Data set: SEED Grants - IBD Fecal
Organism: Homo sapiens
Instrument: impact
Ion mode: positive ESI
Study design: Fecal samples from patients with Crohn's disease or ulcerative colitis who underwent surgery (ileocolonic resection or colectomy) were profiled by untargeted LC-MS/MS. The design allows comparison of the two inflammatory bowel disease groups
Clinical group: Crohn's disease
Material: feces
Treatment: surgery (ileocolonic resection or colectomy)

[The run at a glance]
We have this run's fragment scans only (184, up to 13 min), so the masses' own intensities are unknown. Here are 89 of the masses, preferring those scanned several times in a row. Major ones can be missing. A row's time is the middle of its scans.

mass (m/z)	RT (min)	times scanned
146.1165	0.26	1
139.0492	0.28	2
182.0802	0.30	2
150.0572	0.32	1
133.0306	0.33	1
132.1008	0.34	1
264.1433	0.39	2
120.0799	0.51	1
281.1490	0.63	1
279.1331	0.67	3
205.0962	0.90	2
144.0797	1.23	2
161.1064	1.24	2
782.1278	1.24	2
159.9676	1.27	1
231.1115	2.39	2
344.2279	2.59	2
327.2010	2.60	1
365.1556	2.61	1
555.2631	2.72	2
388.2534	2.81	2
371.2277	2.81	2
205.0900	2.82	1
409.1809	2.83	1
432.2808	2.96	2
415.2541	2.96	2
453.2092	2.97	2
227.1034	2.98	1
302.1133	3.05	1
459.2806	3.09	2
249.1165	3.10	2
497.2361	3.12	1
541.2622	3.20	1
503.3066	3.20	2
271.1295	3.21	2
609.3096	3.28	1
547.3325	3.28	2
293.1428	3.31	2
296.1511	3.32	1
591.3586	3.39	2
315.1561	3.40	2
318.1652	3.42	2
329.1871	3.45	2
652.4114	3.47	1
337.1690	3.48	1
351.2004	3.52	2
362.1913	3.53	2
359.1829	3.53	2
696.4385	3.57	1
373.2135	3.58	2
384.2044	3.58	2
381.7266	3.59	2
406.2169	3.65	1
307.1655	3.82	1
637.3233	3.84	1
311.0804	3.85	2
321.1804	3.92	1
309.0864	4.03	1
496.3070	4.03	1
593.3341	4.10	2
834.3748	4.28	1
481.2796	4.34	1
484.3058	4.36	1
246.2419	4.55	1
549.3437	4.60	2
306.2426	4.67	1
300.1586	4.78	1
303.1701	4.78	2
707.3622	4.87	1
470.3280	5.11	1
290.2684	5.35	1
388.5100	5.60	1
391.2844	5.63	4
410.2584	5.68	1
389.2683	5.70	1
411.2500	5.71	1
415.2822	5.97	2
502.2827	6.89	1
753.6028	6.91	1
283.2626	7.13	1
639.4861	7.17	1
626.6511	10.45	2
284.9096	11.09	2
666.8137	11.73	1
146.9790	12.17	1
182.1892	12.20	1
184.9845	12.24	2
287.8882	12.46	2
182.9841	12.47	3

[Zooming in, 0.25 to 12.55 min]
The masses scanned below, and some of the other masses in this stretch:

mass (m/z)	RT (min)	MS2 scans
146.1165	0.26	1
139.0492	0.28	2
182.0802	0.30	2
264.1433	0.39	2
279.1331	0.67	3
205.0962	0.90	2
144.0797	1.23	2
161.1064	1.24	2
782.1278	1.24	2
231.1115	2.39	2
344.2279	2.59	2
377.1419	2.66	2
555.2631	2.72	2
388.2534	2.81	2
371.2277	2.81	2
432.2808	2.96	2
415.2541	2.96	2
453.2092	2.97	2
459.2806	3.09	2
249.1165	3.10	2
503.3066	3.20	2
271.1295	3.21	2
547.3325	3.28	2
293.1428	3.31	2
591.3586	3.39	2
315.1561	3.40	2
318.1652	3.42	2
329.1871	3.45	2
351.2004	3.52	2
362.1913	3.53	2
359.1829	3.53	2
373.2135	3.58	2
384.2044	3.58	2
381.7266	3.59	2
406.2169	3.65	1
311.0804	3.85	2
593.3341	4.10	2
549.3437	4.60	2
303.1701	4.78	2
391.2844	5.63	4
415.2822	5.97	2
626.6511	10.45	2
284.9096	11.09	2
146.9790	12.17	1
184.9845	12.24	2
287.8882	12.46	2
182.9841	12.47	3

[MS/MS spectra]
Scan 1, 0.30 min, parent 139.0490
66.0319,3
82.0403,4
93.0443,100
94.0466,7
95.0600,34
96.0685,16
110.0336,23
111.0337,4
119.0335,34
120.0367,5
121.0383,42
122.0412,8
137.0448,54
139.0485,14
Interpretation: Likely Urocanic acid, O=C(O)C=Cc1cnc[nH]1 (C6H6N2O2, [M+H]+). Likely class: Azoles.
Peak assignments: m/z 93.0443 C5H5N2+ loss of CH2O2 | m/z 95.0600 C5H7N2+ loss of CO2 | m/z 121.0383 C6H5N2O+ loss of H2O
Ranked candidates for C6H6N2O2 [M+H]+: Urocanic acid, O=C(O)C=Cc1cnc[nH]1, p=83% | 2-(1H-pyrimidin-6-ylidene)acetic acid, O=C(O)C=C1C=CN=CN1, p=6% | none of these, p=11%

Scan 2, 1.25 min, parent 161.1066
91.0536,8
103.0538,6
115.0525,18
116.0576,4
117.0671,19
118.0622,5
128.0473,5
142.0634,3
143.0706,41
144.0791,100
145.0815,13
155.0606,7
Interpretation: Likely Tryptamine, NCCc1c[nH]c2ccccc12 (C10H12N2, [M+H]+).
Peak assignments: m/z 91.0536 C7H7+ loss of C3H6N2 | m/z 103.0538 C8H7+ loss of C2H6N2 | m/z 115.0525 C9H7+ loss of CH6N2 | m/z 144.0791 C10H10N+ loss of NH3
Ranked candidates for C10H12N2 [M+H]+: Tryptamine, NCCc1c[nH]c2ccccc12, p=83% | none of these, p=17%

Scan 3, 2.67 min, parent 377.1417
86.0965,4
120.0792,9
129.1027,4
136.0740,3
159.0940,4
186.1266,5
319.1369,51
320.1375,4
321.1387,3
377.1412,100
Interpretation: Tentatively Riboflavin, Cc1cc2nc3c(=O)[nH]c(=O)nc-3n(CC(O)C(O)C(O)CO)c2cc1C (C17H20N4O6, [M+H]+). This scan alone may not settle the call.
Peak assignments: m/z 86.0965 C5H12N+ | m/z 120.0792 C8H10N+ | m/z 129.1027 C6H13N2O+ | m/z 136.0740 C8H10NO+ | m/z 186.1266 C13H16N+ | m/z 319.1369 C15H19N4O4+ loss of C2H2O2 | m/z 377.1412 C17H21N4O6+ (precursor)
Ranked candidates for C17H20N4O6 [M+H]+: Riboflavin, Cc1cc2nc3c(=O)[nH]c(=O)nc-3n(CC(O)C(O)C(O)CO)c2cc1C, p=53% | none of these, p=47%

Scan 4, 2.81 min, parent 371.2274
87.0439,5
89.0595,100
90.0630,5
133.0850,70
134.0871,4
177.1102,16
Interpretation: [M+H]+ of C16H34O9: Octaethylene glycol, OCCOCCOCCOCCOCCOCCOCCOCCO. Likely class: Organooxygen compounds.
Peak assignments: m/z 87.0439 C4H7O2+ | m/z 89.0595 C4H9O2+ | m/z 133.0850 C6H13O3+ | m/z 177.1102 C8H17O4+
Ranked candidates for C16H34O9 [M+H]+: Octaethylene glycol, OCCOCCOCCOCCOCCOCCOCCOCCO, p=92% | none of these, p=8%

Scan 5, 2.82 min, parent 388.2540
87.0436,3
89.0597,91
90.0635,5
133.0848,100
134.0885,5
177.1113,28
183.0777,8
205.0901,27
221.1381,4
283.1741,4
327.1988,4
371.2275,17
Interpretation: Appears at about the same time as scan 4, and the two masses fit one molecule, C16H34O9, as [M+H]+ there and [M+NH4]+ here. Likely Octaethylene glycol, OCCOCCOCCOCCOCCOCCOCCOCCO (C16H34O9, [M+NH4]+). Likely class: Organooxygen compounds.
Peak assignments: m/z 89.0597 C4H9O2+ | m/z 133.0848 C6H13O3+ | m/z 177.1113 C8H17O4+ | m/z 183.0777 C13H11O+ | m/z 283.1741 C12H27O7+ | m/z 371.2275 C16H35O9+ loss of NH3
Ranked candidates for C16H34O9 [M+NH4]+: Octaethylene glycol, OCCOCCOCCOCCOCCOCCOCCOCCO, p=88% | none of these, p=12%

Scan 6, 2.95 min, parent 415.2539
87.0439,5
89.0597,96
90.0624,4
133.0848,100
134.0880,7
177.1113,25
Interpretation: Putatively Nonaethylene glycol (C18H38O10, [M+H]+): O(CCOCCOCCO)CCOCCOCCOCCOCCOCCO A positional isomer or stereoisomer could give the same spectrum.
Peak assignments: m/z 87.0439 C4H7O2+ | m/z 89.0597 C4H9O2+ | m/z 133.0848 C6H13O3+ | m/z 177.1113 C8H17O4+

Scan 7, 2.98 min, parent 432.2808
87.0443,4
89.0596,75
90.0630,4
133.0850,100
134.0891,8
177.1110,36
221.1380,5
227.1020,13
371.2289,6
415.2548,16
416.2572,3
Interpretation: Appears at about the same time as scan 6, and together they fit one molecule, C18H38O10, as [M+H]+ there and [M+NH4]+ here. Likely Nonaethylene glycol, OCCOCCOCCOCCOCCOCCOCCOCCOCCO (C18H38O10, [M+NH4]+). Likely class: Organooxygen compounds.
Peak assignments: m/z 87.0443 C4H7O2+ | m/z 89.0596 C4H9O2+ | m/z 133.0850 C6H13O3+ | m/z 177.1110 C8H17O4+ | m/z 221.1380 C10H21O5+
Ranked candidates for C18H38O10 [M+NH4]+: Nonaethylene glycol, OCCOCCOCCOCCOCCOCCOCCOCCOCCO, p=87% | none of these, p=13%

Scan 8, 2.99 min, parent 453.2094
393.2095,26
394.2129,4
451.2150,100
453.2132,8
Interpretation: Comes out with scan 6, and together they fit one molecule, C18H38O10, as [M+H]+ there and [M+K]+ here. That would make the ion C18H38KO10+.

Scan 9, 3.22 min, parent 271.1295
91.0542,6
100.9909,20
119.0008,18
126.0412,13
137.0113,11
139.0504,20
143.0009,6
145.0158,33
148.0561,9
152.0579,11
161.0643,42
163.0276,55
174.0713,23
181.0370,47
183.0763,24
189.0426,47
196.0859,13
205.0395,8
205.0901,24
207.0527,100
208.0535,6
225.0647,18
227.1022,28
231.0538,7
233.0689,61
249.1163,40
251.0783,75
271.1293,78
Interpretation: Likely calcium adduct ion: CaC9H24N2O3Na+.

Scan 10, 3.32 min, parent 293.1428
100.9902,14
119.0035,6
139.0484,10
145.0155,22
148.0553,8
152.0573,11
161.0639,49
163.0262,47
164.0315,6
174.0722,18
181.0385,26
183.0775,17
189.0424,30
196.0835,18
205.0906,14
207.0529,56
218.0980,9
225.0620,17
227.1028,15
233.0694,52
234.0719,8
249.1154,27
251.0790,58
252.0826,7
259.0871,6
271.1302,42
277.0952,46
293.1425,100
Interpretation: Likely calcium adduct ion: CaC15H25O3+.

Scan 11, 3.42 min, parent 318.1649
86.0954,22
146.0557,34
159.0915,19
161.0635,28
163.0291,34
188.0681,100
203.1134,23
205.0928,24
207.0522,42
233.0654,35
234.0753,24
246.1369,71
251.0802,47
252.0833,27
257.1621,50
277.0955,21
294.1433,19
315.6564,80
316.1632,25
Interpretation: Best ion formula, uncertain: C13H24N3O6+. This spectrum alone may not be enough to confirm it.

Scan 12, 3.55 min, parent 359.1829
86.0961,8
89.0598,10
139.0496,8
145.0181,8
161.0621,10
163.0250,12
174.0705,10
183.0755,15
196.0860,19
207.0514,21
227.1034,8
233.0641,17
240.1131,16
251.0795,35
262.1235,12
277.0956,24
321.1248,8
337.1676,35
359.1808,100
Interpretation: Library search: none. No formula scored well. Fragments with one fitting formula: 89.0598 C4H9O2+, 86.0961 C5H12N+.

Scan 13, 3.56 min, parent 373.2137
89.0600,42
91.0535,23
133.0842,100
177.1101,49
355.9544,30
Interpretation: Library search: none. Ranked ion formulas (unconfirmed): C19H34O5P+ 0.10. Fragments with one fitting formula: 91.0535 C7H7+, 89.0600 C4H9O2+.

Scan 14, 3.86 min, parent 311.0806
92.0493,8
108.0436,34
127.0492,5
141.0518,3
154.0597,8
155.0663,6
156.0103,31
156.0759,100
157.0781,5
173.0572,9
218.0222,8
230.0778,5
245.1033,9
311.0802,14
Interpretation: Likely Sulfadimethoxine, COc1cc(NS(=O)(=O)c2ccc(N)cc2)nc(OC)n1 (C12H14N4O4S, [M+H]+). Likely class: Benzene and substituted derivatives.
Peak assignments: m/z 92.0493 C6H6N+ | m/z 108.0436 C6H6NO+ | m/z 127.0492 C5H7N2O2+ | m/z 154.0597 C6H8N3O2+ | m/z 156.0103 C6H6NO2S+ | m/z 156.0759 C6H10N3O2+ | m/z 218.0222 C6H8N3O4S+ loss of C6H7N | m/z 245.1033 C12H13N4O2+ loss of H2O2S | m/z 311.0802 C12H15N4O4S+ (precursor)
Ranked candidates for C12H14N4O4S [M+H]+: Sulfadimethoxine, COc1cc(NS(=O)(=O)c2ccc(N)cc2)nc(OC)n1, p=78% | sulphamoprine, COc1cc(OC)nc(NS(=O)(=O)c2ccc(N)cc2)n1, p=9% | Sulfadoxine, COc1ncnc(NS(=O)(=O)c2ccc(N)cc2)c1OC, p=5% | none of these, p=8%

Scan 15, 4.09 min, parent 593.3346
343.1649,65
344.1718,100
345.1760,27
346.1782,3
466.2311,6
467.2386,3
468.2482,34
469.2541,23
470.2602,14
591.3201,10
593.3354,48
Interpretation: Ion C33H45N4O6+, likely [M+H]+ of C33H44N4O6; structure open. Likely class: Tetrapyrroles and derivatives.
Peak assignments: m/z 344.1718 C22H22N3O+ | m/z 469.2541 C28H37O6+ | m/z 470.2602 C26H36N3O5+ | m/z 593.3354 C33H45N4O6+ (precursor)
Ranked candidates for C33H44N4O6 [M+H]+: CCC1=C(C)C(=O)NC1CC1=NC(=Cc2[nH]c(CC3NC(=O)C(CC)C3C)c(C)c2CCC(=O)O)C(CCC(=O)O)=C1C (in silico), p=12% | CCC=C(C)C(Cc1[nH]c(C=C2N=C(CC3NC(=O)C(C)=C3CC)C(C)=C2CCC(=O)O)c(CCC(=O)O)c1C)NC=O, p=4% | none of these, p=84%

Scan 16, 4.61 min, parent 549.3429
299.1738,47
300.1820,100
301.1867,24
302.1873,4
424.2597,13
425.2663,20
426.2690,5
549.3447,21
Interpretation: Ion C32H45N4O4+, likely [M+H]+ of C32H44N4O4; structure open. Likely class: Tetrapyrroles and derivatives. This scan alone may not settle the call.
Peak assignments: m/z 299.1738 C18H23N2O2+ | m/z 425.2663 C27H37O4+ | m/z 549.3447 C32H45N4O4+ (precursor)

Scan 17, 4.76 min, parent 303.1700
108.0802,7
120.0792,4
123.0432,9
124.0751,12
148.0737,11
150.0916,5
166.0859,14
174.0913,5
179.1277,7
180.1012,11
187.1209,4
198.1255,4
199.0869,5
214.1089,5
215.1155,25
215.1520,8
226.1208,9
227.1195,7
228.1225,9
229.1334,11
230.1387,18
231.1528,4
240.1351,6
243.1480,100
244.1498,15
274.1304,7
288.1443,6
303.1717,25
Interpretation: [M+H]+ of C17H22N2O3; a weak lead is CCC1=C(C)C(=O)NC1=Cc1[nH]c(C)c(CCC(=O)O)c1C or something close to it. Likely class: Tetrapyrroles and derivatives.
Peak assignments: m/z 108.0802 C7H10N+ | m/z 120.0792 C8H10N+ | m/z 123.0432 C7H7O2+ | m/z 124.0751 C7H10NO+ | m/z 148.0737 C9H10NO+ | m/z 150.0916 C9H12NO+ | m/z 166.0859 C9H12NO2+ | m/z 174.0913 C11H12NO+ | m/z 180.1012 C10H14NO2+ | m/z 187.1209 C12H15N2+ | m/z 198.1255 C14H16N+ | m/z 199.0869 C12H11N2O+ | m/z 215.1155 C13H15N2O+ loss of C4H8O2 | m/z 215.1520 C14H19N2+ loss of C3H4O3 | m/z 226.1208 C15H16NO+ loss of C2H7NO2 | m/z 229.1334 C14H17N2O+ loss of C3H6O2 | m/z 240.1351 C16H18NO+ loss of CH5NO2 | m/z 243.1480 C15H19N2O+ loss of C2H4O2 | m/z 303.1717 C17H23N2O3+ (precursor)
Ranked candidates for C17H22N2O3 [M+H]+: CCC1=C(C)C(=O)NC1=Cc1[nH]c(C)c(CCC(=O)O)c1C, p=20% | CCC1=C(CC)C(=Cc2[nH]cc(CCC(=O)O)c2C)NC1=O, p=4% | CCC1=C(C)C(=O)NC1=Cc1cc(C)c(CCCC(=O)O)[nH]1, p=3% | none of these, p=73%

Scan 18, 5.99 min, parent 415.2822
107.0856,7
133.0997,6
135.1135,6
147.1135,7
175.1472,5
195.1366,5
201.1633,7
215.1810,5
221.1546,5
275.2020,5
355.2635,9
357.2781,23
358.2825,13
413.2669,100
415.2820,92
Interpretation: The ion is C24H40NaO4+.

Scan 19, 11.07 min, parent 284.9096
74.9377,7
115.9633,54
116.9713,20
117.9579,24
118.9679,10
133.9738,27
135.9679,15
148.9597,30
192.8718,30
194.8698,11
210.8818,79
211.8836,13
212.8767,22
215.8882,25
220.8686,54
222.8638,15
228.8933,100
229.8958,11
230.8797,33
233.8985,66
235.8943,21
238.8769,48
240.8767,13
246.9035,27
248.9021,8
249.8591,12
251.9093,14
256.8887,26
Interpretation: Likely inorganic or metal-containing ion.

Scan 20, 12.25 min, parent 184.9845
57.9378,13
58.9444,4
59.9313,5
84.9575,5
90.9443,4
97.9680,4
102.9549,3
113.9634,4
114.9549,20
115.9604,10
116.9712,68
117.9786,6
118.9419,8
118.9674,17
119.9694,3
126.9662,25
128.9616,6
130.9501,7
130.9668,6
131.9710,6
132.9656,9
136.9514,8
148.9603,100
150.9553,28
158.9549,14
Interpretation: Likely inorganic or metal-containing ion.

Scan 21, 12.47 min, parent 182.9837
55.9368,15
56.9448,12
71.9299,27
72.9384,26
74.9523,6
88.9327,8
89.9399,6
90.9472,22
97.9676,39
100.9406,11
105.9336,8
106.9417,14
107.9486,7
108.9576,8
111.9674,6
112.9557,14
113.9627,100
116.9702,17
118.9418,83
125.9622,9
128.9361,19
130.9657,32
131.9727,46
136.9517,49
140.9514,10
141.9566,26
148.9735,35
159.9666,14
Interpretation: Likely inorganic or metal-containing ion.

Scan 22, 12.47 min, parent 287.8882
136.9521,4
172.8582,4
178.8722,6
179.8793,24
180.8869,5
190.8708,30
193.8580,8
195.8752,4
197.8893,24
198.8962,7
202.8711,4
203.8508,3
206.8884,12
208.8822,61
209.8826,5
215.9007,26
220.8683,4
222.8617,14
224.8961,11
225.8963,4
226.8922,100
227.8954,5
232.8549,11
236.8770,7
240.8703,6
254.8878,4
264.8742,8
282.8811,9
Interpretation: Likely inorganic or metal-containing ion.

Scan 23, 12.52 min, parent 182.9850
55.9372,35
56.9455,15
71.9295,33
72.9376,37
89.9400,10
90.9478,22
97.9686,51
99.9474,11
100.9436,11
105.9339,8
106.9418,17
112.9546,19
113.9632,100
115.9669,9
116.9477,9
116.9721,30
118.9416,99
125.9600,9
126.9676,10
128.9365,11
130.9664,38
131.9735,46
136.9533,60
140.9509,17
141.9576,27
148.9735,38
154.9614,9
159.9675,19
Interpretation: Likely inorganic or metal-containing ion.

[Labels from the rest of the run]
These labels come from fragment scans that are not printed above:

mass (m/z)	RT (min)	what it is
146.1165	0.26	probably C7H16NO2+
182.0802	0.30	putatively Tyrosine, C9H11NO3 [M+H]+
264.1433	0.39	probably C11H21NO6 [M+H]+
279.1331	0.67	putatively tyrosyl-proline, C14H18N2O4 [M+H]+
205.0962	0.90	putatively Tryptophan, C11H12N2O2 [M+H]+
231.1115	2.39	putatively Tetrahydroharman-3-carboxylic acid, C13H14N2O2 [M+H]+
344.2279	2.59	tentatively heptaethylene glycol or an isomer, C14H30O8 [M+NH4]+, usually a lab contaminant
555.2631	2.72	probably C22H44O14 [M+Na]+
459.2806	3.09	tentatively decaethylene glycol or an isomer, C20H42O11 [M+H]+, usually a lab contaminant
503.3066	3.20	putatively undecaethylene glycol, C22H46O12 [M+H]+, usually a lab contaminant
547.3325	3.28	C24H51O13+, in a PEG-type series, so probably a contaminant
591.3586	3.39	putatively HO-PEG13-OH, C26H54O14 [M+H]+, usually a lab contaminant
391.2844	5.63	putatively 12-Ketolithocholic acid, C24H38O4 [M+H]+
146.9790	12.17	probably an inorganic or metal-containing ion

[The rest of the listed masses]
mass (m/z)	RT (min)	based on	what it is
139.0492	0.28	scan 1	likely Urocanic acid, C6H6N2O2 [M+H]+
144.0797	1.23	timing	probably [M+H-NH3]+ of the molecule that gives 161.1064 (likely Tryptamine)
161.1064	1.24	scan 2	likely Tryptamine, C10H12N2 [M+H]+
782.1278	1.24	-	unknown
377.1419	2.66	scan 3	tentatively Riboflavin, C17H20N4O6 [M+H]+
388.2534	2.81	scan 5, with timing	probably [M+NH4]+ of the molecule that gives 371.2277 (Octaethylene glycol), usually a lab contaminant
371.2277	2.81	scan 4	Octaethylene glycol, C16H34O9 [M+H]+, usually a lab contaminant
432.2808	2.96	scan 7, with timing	probably [M+NH4]+ of the molecule that gives 415.2541 (putatively Nonaethylene glycol), usually a lab contaminant
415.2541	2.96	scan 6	putatively Nonaethylene glycol, C18H38O10 [M+H]+, usually a lab contaminant
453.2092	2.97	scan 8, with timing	probably [M+K]+ of the molecule that gives 415.2541 (putatively Nonaethylene glycol), usually a lab contaminant
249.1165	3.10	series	probably a PEG-type polymer or detergent, in a series with steps of C2H4O
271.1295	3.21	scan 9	probably a calcium adduct ion, in a PEG-type series, so probably a contaminant
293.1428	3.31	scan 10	probably a calcium adduct ion, in a PEG-type series, so probably a contaminant
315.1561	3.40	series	probably a PEG-type polymer or detergent, in a series with steps of C2H4O
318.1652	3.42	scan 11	tentatively C13H24N3O6+
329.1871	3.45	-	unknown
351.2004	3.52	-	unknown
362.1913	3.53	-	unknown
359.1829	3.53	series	probably a PEG-type polymer or detergent, in a series with steps of C2H4O
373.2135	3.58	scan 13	unknown
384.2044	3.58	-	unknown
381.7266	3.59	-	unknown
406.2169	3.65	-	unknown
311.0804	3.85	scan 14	likely Sulfadimethoxine, C12H14N4O4S [M+H]+, often an added standard
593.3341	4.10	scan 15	probably C33H44N4O6 [M+H]+
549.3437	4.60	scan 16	probably C32H44N4O4 [M+H]+
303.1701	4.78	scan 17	tentatively CCC1=C(C)C(=O)NC1=Cc1[nH]c(C)c(CCC(=O)O)c1C or an isomer, C17H22N2O3 [M+H]+
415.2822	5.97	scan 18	probably C24H40NaO4+
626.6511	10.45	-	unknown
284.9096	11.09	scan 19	probably an inorganic or metal-containing ion
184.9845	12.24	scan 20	probably an inorganic or metal-containing ion
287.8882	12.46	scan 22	probably an inorganic or metal-containing ion
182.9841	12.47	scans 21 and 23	probably an inorganic or metal-containing ion

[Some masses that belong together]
- At 1.24 min, 2 masses probably come from one molecule, likely Tryptamine (C10H12N2): 161.1064 [M+H]+ and 144.0797 [M+H-NH3]+.
- At 2.81 min, 2 masses probably come from one molecule, Octaethylene glycol (C16H34O9), usually a lab contaminant: 371.2277 [M+H]+ and 388.2534 [M+NH4]+.
- At 2.96 min, 3 masses probably come from one molecule, putatively Nonaethylene glycol (C18H38O10), usually a lab contaminant: 415.2541 [M+H]+, 432.2808 [M+NH4]+ and 453.2092 [M+K]+.